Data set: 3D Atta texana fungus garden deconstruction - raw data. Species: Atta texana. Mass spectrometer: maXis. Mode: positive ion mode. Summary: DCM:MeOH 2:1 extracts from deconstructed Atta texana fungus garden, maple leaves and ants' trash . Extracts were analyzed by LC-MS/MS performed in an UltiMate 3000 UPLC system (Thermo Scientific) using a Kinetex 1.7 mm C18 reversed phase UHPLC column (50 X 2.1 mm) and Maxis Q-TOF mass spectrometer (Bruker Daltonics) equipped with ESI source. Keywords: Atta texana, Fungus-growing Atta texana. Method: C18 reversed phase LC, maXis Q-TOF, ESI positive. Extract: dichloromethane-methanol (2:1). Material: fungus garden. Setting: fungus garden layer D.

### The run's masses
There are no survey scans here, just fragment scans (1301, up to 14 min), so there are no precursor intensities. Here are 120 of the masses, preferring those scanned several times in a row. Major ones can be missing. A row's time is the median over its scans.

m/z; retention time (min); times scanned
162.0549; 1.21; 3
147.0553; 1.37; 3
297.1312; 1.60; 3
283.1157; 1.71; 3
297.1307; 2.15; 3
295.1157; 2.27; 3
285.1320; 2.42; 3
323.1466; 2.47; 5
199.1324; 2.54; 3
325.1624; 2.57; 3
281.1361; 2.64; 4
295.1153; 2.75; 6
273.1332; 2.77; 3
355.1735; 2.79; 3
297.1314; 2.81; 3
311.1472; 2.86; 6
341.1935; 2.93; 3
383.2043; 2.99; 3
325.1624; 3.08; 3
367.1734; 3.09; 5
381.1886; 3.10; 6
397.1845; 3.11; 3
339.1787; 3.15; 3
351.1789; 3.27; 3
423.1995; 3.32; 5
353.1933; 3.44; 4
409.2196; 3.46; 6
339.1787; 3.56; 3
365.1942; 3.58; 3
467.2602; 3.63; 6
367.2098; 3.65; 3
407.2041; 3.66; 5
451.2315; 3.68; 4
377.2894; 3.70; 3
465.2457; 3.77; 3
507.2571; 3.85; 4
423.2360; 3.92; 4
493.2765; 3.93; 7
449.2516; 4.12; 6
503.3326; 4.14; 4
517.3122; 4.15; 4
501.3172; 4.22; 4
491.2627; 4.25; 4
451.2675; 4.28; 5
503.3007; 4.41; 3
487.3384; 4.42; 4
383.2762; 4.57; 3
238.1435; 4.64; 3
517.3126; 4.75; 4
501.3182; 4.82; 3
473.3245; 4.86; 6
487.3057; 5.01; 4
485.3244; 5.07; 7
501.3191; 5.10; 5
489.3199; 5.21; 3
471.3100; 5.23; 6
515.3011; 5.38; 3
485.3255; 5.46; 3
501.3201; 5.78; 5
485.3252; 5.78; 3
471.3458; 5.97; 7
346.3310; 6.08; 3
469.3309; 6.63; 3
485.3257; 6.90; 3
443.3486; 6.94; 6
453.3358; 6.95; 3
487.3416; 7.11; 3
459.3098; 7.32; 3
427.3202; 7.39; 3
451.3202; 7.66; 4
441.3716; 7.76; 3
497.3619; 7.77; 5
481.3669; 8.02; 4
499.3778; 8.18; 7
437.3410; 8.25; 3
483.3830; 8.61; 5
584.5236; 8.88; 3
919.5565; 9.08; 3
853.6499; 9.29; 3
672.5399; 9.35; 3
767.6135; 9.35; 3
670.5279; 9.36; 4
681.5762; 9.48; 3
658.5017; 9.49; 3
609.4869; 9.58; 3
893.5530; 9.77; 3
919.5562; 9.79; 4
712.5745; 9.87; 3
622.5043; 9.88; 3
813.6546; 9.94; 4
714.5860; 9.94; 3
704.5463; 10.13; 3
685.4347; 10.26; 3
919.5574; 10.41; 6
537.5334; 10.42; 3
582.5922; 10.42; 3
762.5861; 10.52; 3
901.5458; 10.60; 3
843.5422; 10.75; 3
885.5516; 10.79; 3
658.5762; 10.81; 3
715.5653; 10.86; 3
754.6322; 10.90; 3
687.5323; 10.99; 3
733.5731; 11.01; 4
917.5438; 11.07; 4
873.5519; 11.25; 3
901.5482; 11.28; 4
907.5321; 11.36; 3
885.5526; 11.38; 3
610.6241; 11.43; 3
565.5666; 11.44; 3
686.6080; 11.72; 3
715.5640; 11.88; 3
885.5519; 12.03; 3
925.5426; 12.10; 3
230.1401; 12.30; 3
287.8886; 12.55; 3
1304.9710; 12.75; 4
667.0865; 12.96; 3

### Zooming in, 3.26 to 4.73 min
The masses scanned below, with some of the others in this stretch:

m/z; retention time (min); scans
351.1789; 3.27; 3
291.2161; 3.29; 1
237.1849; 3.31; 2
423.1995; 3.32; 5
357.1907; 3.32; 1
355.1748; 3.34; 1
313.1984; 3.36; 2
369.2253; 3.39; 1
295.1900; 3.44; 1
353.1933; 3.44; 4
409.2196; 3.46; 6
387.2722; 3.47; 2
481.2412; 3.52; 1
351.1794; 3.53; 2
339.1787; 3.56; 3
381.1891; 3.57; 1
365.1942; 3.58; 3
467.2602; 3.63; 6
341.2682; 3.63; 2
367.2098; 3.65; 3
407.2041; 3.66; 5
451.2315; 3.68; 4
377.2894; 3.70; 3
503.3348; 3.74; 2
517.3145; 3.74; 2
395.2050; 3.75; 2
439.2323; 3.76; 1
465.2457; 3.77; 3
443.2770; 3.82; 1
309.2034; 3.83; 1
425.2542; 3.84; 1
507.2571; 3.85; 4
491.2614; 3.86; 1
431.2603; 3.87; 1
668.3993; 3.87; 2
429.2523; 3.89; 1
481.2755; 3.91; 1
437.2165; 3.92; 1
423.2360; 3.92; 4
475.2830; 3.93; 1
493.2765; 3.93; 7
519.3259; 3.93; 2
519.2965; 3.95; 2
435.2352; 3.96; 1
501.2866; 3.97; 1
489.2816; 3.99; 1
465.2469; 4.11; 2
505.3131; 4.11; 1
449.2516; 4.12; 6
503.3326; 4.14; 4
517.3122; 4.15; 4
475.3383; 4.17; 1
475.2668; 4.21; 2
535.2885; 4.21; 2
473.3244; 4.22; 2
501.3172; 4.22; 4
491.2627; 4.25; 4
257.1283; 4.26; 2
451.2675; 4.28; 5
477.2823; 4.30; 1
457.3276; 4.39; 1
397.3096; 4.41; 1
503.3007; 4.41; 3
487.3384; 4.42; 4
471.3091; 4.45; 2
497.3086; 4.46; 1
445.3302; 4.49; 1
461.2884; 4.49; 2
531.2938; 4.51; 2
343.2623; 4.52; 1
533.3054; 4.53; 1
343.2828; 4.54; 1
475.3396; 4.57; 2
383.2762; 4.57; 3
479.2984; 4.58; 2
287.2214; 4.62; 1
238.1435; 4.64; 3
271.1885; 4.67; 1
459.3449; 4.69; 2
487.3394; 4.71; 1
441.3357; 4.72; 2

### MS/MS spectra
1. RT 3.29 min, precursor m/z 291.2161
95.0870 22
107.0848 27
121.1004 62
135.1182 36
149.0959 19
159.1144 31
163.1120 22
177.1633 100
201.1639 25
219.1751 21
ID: Tentative composition C15H31O5+. This ion alone may not settle the call. Estimated probability 0.77.
Peaks: 107.0848 C8H11+; 149.0959 C10H13O+; 177.1633 C13H21+; 201.1639 C15H21+; 219.1751 C15H23O+

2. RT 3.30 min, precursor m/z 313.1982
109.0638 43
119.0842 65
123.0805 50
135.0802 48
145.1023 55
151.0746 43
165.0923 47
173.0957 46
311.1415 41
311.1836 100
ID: The ion is C15H30NaO5+. This ion alone may not settle the call.

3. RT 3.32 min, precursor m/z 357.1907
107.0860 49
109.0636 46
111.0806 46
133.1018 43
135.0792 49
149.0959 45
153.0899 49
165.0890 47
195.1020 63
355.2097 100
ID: By mass alone: 149.0959 C10H13O+, 111.0806 C7H11O+, 107.0860 C8H11+.

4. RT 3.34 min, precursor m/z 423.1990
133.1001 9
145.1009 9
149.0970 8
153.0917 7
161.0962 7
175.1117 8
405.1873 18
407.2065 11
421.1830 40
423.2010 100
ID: Tentative composition C20H32NaO8+. A better scan would help confirm this.

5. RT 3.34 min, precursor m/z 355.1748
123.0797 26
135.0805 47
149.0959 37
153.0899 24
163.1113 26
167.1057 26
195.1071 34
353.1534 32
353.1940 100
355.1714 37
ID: By mass alone: 149.0959 C10H13O+, 135.0805 C9H11O+.

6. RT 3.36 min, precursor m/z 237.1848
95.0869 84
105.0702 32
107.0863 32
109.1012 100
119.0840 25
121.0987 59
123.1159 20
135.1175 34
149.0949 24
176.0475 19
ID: The ion is C15H25O2+.

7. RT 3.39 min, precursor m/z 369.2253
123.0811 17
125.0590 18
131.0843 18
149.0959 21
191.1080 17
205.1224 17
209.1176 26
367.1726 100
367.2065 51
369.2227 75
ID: By mass alone: 149.0959 C10H13O+, 123.0811 C8H11O+.

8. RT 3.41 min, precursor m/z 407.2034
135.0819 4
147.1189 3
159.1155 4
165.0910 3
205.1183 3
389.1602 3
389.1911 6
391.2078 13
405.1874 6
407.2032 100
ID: Tentative composition C20H32NaO7+. Estimated probability 0.88.
Peaks: 165.0910 C10H13O2+; 389.1911 C20H30NaO6+; 407.2032 C20H32NaO7+ precursor

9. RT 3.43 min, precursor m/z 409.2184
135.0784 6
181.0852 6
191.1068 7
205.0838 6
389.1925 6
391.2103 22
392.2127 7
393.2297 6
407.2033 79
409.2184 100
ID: Tentative composition C20H34NaO7+.

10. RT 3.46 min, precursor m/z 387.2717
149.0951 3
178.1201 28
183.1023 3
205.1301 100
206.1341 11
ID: The ion is C20H36N4NaO2+. Estimated probability 0.98.
Peaks: 178.1201 C9H17NNaO+; 205.1301 C10H18N2NaO+

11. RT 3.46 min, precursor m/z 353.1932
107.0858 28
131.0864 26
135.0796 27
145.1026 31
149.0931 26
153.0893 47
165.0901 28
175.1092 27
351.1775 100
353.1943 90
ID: Tentative composition C17H30NaO6+. Estimated probability 0.57.
Peaks: 107.0858 C8H11+; 131.0864 C10H11+; 135.0796 C9H11O+; 149.0931 C8H14NaO+; 153.0893 C7H14NaO2+; 165.0901 C10H13O2+; 175.1092 C10H16NaO+; 353.1943 C17H30NaO6+ precursor

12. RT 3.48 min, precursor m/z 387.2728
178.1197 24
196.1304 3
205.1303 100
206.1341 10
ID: The ion is C20H36N4NaO2+. Estimated probability 0.98.
Peaks: 178.1197 C9H17NNaO+; 205.1303 C10H18N2NaO+

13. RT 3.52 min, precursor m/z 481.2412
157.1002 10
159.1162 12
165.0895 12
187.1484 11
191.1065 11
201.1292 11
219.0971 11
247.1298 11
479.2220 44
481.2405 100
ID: By mass alone: 159.1162 C12H15+.

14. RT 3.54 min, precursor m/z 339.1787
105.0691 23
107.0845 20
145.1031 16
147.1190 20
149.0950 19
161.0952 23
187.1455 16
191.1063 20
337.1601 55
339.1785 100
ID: Tentative composition C18H27O6+. A better scan would help confirm this. Estimated probability 0.82.
Peaks: 105.0691 C8H9+; 107.0845 C8H11+; 149.0950 C10H13O+; 161.0952 C11H13O+; 191.1063 C12H15O2+; 339.1785 C18H27O6+ precursor

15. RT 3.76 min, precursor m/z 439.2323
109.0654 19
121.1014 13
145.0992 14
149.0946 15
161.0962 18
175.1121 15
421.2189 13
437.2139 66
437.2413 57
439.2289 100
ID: By mass alone: 109.0654 C7H9O+.

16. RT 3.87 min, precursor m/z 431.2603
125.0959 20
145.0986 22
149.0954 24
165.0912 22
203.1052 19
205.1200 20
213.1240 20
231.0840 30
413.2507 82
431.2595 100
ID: Ion C20H40NaO8+, likely [M+Na]+ of C20H40O8; structure open. A better scan would help confirm this. Estimated probability 0.90.
Peaks: 125.0959 C8H13O+; 149.0954 C10H13O+; 165.0912 C10H13O2+; 231.0840 C8H16NaO6+; 413.2507 C20H38NaO7+; 431.2595 C20H40NaO8+ precursor

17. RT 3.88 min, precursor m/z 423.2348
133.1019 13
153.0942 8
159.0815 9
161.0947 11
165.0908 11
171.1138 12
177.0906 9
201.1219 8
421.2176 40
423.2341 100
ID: Tentative composition C21H36NaO7+. Estimated probability 0.56.
Peaks: 165.0908 C10H13O2+; 177.0906 C11H13O2+; 423.2341 C21H36NaO7+ precursor

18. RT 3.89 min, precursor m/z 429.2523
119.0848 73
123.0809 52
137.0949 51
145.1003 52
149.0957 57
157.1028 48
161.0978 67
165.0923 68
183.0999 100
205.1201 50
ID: By mass alone: 123.0809 C8H11O+, 119.0848 C9H11+.

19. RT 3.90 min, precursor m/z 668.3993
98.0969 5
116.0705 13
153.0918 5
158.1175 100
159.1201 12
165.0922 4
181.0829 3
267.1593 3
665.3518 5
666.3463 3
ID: Ion C35H58NO11+, likely [M+H]+ of C35H57NO11; structure open. Estimated probability 0.90.
Chance of each structure for C35H57NO11 [M+H]+: mycinamicin VI, CCC1OC(=O)C=CC(C)C(OC2OC(C)CC(N(C)C)C2O)C(C)CC(C)C(=O)C=CC=CC1COC1OC(C)C(O)C(O)C1O: 0.22; CCC1OC(=O)C=CC(C)C(OC2OC(C)CC(N(C)C)C2O)C(C)CC(C)C(=O)C=CC=CC1OC1OC(C)C(O)C(OC)C1O: 0.12; not listed: 0.66
Peaks: 98.0969 C6H12N+; 116.0705 C5H10NO2+; 153.0918 C9H13O2+; 158.1175 C8H16NO2+

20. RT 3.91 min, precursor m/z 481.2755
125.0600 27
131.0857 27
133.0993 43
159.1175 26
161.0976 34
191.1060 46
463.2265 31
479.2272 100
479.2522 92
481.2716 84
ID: By mass alone: 159.1175 C12H15+, 131.0857 C10H11+, 125.0600 C7H9O2+.

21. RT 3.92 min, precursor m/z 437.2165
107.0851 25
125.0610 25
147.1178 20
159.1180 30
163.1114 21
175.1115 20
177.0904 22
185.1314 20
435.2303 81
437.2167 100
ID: Tentative composition C23H33O8+.

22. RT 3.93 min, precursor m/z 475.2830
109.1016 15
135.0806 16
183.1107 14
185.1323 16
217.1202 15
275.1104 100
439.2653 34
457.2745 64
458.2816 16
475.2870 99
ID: By mass alone: 135.0806 C9H11O+, 109.1016 C8H13+.

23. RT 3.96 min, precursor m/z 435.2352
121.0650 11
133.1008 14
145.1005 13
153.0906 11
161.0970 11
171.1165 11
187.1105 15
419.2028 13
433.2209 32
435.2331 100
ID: Tentative composition C22H36NaO7+. Estimated probability 0.57.
Peaks: 121.0650 C8H9O+; 153.0906 C9H13O2+; 171.1165 C13H15+; 419.2028 C21H32NaO7+; 435.2331 C22H36NaO7+ precursor

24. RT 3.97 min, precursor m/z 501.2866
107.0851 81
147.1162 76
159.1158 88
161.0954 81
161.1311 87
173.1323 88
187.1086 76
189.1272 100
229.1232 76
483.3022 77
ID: Tentative composition C29H41O7+. A better scan would help confirm this. Estimated probability 0.77.
Peaks: 107.0851 C8H11+; 147.1162 C11H15+; 159.1158 C12H15+; 161.0954 C11H13O+; 173.1323 C13H17+; 189.1272 C13H17O+; 229.1232 C15H17O2+

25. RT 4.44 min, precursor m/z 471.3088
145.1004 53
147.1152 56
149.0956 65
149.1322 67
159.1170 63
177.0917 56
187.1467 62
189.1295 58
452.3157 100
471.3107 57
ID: Tentative composition C29H43O5+.

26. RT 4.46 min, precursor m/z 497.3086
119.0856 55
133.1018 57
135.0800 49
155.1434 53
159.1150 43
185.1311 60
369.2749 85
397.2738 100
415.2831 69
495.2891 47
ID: Tentative composition C27H45O8+. A better scan would help confirm this. Estimated probability 0.78.
Peaks: 119.0856 C9H11+; 135.0800 C9H11O+; 155.1434 C10H19O+; 397.2738 C26H37O3+; 415.2831 C26H39O4+

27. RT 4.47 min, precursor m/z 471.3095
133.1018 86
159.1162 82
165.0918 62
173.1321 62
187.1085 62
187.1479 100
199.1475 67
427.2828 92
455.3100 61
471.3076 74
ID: The ion is C29H43O5+. Estimated probability 0.93.
Peaks: 159.1162 C12H15+; 165.0918 C10H13O2+; 173.1321 C13H17+; 187.1479 C14H19+; 199.1475 C15H19+; 427.2828 C27H39O4+; 471.3076 C29H43O5+ precursor

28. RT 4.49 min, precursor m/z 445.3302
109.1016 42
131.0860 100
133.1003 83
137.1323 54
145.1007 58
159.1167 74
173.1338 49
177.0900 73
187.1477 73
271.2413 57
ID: [M+H]+ of C28H44O4; a weak lead is CCC=CCC=CCC=CCC=CCC=CCCCC(=O)OC(CCCCC)CC(=O)O or something close to it. Estimated probability 0.70.
Chance of each structure for C28H44O4 [M+H]+: CCC=CCC=CCC=CCC=CCC=CCCCC(=O)OC(CCCCC)CC(=O)O: 0.13; CCC=CCC=CCC=CCC=CCC=CCCCCCC(=O)OC(CCC)CC(=O)O: 0.13; not listed: 0.74
Peaks: 109.1016 C8H13+; 131.0860 C10H11+; 137.1323 C10H17+; 159.1167 C12H15+; 177.0900 C11H13O2+; 187.1477 C14H19+; 271.2413 C20H31+

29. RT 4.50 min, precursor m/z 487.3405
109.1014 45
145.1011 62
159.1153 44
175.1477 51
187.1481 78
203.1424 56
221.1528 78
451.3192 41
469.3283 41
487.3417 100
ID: Tentative composition C30H47O5+. Estimated probability 0.89.
Peaks: 109.1014 C8H13+; 175.1477 C13H19+; 187.1481 C14H19+; 203.1424 C14H19O+; 221.1528 C14H21O2+; 451.3192 C30H43O3+; 487.3417 C30H47O5+ precursor

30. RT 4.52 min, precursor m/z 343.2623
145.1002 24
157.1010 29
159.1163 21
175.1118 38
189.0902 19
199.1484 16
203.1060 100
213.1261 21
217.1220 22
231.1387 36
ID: Tentative composition C23H35O2+. Estimated probability 0.59.
Peaks: 157.1010 C12H13+; 159.1163 C12H15+; 175.1118 C12H15O+; 189.0902 C12H13O2+; 199.1484 C15H19+; 203.1060 C13H15O2+; 213.1261 C15H17O+; 217.1220 C14H17O2+; 231.1387 C15H19O2+

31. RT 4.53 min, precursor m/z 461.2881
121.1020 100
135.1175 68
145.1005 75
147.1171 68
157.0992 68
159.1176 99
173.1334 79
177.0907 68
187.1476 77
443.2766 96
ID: Tentative composition C27H41O6+. Estimated probability 0.59.
Peaks: 147.1171 C11H15+; 159.1176 C12H15+; 177.0907 C11H13O2+; 187.1476 C14H19+; 443.2766 C27H39O5+

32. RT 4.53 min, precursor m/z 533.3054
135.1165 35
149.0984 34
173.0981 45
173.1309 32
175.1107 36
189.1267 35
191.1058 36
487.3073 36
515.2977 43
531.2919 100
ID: No confident match or formula.

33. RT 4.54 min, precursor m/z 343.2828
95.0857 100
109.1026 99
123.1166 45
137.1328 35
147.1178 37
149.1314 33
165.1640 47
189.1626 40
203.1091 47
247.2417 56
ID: The ion is C20H39O4+. A better scan would help confirm this.

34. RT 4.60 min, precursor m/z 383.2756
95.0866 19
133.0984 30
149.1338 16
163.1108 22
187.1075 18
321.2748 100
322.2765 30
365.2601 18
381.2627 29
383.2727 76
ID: Not annotated.

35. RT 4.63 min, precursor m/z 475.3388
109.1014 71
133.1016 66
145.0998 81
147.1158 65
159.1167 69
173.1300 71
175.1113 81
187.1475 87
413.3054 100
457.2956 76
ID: Tentative composition C29H47O5+. A better scan would help confirm this. Estimated probability 0.89.
Peaks: 109.1014 C8H13+; 147.1158 C11H15+; 159.1167 C12H15+; 175.1113 C12H15O+; 187.1475 C14H19+; 413.3054 C27H41O3+

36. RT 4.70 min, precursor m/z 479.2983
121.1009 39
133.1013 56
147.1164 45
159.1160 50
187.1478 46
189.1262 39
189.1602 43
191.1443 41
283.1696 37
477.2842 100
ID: Tentative composition C27H43O7+.

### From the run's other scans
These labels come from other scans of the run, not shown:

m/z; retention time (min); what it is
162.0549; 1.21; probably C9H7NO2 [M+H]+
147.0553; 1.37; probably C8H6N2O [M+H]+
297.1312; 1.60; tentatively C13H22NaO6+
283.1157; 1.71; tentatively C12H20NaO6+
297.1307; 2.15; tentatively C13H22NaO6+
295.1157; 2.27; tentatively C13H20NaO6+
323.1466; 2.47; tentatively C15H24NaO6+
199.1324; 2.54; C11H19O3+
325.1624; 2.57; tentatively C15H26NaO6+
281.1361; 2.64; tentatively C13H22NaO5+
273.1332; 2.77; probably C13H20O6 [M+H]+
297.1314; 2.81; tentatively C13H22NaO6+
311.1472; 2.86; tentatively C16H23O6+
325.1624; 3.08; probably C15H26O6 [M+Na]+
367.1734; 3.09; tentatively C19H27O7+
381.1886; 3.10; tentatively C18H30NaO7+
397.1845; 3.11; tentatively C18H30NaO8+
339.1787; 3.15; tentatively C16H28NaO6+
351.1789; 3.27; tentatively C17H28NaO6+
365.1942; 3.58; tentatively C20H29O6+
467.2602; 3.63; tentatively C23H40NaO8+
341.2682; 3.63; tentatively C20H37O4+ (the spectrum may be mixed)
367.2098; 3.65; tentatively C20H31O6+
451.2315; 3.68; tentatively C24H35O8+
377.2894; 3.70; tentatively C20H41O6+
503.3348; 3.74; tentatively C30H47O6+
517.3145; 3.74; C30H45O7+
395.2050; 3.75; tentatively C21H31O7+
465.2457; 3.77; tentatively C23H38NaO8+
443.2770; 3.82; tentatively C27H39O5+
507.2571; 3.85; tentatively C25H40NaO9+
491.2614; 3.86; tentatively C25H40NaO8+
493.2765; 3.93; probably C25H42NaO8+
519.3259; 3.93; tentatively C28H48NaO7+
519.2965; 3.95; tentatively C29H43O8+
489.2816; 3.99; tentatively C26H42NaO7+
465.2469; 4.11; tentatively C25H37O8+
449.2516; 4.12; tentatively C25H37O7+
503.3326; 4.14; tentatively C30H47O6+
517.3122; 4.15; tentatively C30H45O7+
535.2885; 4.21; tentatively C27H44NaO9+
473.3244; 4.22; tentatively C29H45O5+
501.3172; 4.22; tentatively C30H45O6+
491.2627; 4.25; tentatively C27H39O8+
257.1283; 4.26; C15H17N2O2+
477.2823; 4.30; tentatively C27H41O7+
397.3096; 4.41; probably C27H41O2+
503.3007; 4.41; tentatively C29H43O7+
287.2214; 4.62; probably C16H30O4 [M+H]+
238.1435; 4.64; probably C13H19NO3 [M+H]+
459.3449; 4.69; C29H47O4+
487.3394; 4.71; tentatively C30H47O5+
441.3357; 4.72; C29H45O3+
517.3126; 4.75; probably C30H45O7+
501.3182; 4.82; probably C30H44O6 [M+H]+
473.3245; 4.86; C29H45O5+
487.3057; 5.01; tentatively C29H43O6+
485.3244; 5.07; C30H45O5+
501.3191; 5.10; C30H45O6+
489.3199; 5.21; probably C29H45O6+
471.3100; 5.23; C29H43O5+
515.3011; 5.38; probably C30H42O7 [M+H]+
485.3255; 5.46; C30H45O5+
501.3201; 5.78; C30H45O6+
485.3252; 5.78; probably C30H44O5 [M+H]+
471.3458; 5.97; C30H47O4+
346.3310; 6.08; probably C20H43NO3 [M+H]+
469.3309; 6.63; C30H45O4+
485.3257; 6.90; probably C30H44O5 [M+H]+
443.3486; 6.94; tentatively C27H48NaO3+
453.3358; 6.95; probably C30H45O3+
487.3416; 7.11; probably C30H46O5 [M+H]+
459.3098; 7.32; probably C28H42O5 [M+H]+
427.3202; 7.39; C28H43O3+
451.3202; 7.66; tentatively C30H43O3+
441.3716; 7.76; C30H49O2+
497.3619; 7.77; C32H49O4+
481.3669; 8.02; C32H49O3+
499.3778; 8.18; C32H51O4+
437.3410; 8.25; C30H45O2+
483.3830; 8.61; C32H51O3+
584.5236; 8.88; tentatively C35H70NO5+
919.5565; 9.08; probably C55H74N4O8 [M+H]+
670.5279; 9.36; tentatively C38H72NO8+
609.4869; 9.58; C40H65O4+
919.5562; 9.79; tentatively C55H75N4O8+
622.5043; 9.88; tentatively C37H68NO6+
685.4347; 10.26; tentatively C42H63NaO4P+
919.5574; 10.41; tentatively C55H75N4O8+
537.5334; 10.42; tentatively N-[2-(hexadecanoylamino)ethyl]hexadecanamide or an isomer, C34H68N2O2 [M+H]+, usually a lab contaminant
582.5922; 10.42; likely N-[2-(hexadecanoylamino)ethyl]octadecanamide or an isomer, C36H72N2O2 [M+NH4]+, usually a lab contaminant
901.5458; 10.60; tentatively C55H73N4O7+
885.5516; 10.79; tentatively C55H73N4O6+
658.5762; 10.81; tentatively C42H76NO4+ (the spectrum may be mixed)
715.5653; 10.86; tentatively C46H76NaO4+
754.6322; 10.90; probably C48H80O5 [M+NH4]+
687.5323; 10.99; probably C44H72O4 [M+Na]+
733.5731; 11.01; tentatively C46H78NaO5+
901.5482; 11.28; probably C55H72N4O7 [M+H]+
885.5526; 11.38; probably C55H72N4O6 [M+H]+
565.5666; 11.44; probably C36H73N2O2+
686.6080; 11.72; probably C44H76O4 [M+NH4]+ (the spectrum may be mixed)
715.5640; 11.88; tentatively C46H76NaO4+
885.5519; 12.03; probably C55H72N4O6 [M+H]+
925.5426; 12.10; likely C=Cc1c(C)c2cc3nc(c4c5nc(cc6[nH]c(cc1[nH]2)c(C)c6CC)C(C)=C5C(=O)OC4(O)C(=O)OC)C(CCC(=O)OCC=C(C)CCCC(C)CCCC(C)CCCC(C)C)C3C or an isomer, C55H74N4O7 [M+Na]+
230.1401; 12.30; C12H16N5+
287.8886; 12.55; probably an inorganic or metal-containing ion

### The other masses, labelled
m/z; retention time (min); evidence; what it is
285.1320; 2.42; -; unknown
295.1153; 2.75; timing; probably [M+Na]+ of the molecule that gives 273.1332 (C13H20O6)
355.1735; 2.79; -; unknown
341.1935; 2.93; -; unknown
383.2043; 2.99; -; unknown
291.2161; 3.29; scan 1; tentatively C15H31O5+
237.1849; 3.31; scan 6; probably C15H25O2+
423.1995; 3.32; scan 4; tentatively C20H32NaO8+
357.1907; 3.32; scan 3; unknown
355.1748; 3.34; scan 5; unknown
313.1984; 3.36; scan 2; probably C15H30NaO5+
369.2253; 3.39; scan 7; unknown
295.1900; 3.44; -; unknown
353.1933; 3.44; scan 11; tentatively C17H30NaO6+
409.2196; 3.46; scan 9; tentatively C20H34NaO7+
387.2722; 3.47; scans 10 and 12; C20H36N4NaO2+
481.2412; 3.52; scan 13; unknown
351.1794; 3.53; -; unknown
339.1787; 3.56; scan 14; tentatively C18H27O6+
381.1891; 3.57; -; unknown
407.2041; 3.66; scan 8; tentatively C20H32NaO7+
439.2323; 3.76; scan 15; unknown
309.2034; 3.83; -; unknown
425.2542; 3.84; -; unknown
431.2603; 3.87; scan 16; probably C20H40O8 [M+Na]+
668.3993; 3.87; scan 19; probably C35H57NO11 [M+H]+
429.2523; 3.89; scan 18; unknown
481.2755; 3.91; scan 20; unknown
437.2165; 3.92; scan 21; tentatively C23H33O8+
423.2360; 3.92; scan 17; tentatively C21H36NaO7+
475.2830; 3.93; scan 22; unknown
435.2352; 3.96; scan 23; tentatively C22H36NaO7+
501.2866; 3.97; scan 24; tentatively C29H41O7+
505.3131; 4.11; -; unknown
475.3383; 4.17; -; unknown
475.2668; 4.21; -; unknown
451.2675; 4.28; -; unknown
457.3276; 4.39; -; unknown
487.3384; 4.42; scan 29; tentatively C30H47O5+
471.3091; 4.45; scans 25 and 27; tentatively C29H43O5+
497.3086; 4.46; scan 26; tentatively C27H45O8+
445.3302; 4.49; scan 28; tentatively CCC=CCC=CCC=CCC=CCC=CCCCC(=O)OC(CCCCC)CC(=O)O or an isomer, C28H44O4 [M+H]+
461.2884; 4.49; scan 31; tentatively C27H41O6+
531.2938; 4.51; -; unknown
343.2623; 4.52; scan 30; tentatively C23H35O2+
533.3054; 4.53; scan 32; unknown
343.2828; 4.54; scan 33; probably C20H39O4+
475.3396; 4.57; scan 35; tentatively C29H47O5+
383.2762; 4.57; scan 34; unknown
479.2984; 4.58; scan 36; tentatively C27H43O7+
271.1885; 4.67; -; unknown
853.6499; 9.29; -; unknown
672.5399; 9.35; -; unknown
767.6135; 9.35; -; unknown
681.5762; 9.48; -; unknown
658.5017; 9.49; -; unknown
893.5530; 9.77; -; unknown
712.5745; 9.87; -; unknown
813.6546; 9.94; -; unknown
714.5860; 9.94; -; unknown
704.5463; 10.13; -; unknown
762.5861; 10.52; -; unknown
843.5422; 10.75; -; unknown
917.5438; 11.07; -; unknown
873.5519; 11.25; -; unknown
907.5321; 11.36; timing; probably [M+Na]+ of the molecule that gives 885.5526 (C55H72N4O6)
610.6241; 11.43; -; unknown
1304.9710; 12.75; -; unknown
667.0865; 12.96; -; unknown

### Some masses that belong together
- At 2.77 min, 2 masses probably come from one molecule, C13H20O6: 273.1332 [M+H]+ and 295.1153 [M+Na]+.
- At 11.38 min, 2 masses probably come from one molecule, C55H72N4O6: 885.5526 [M+H]+ and 907.5321 [M+Na]+.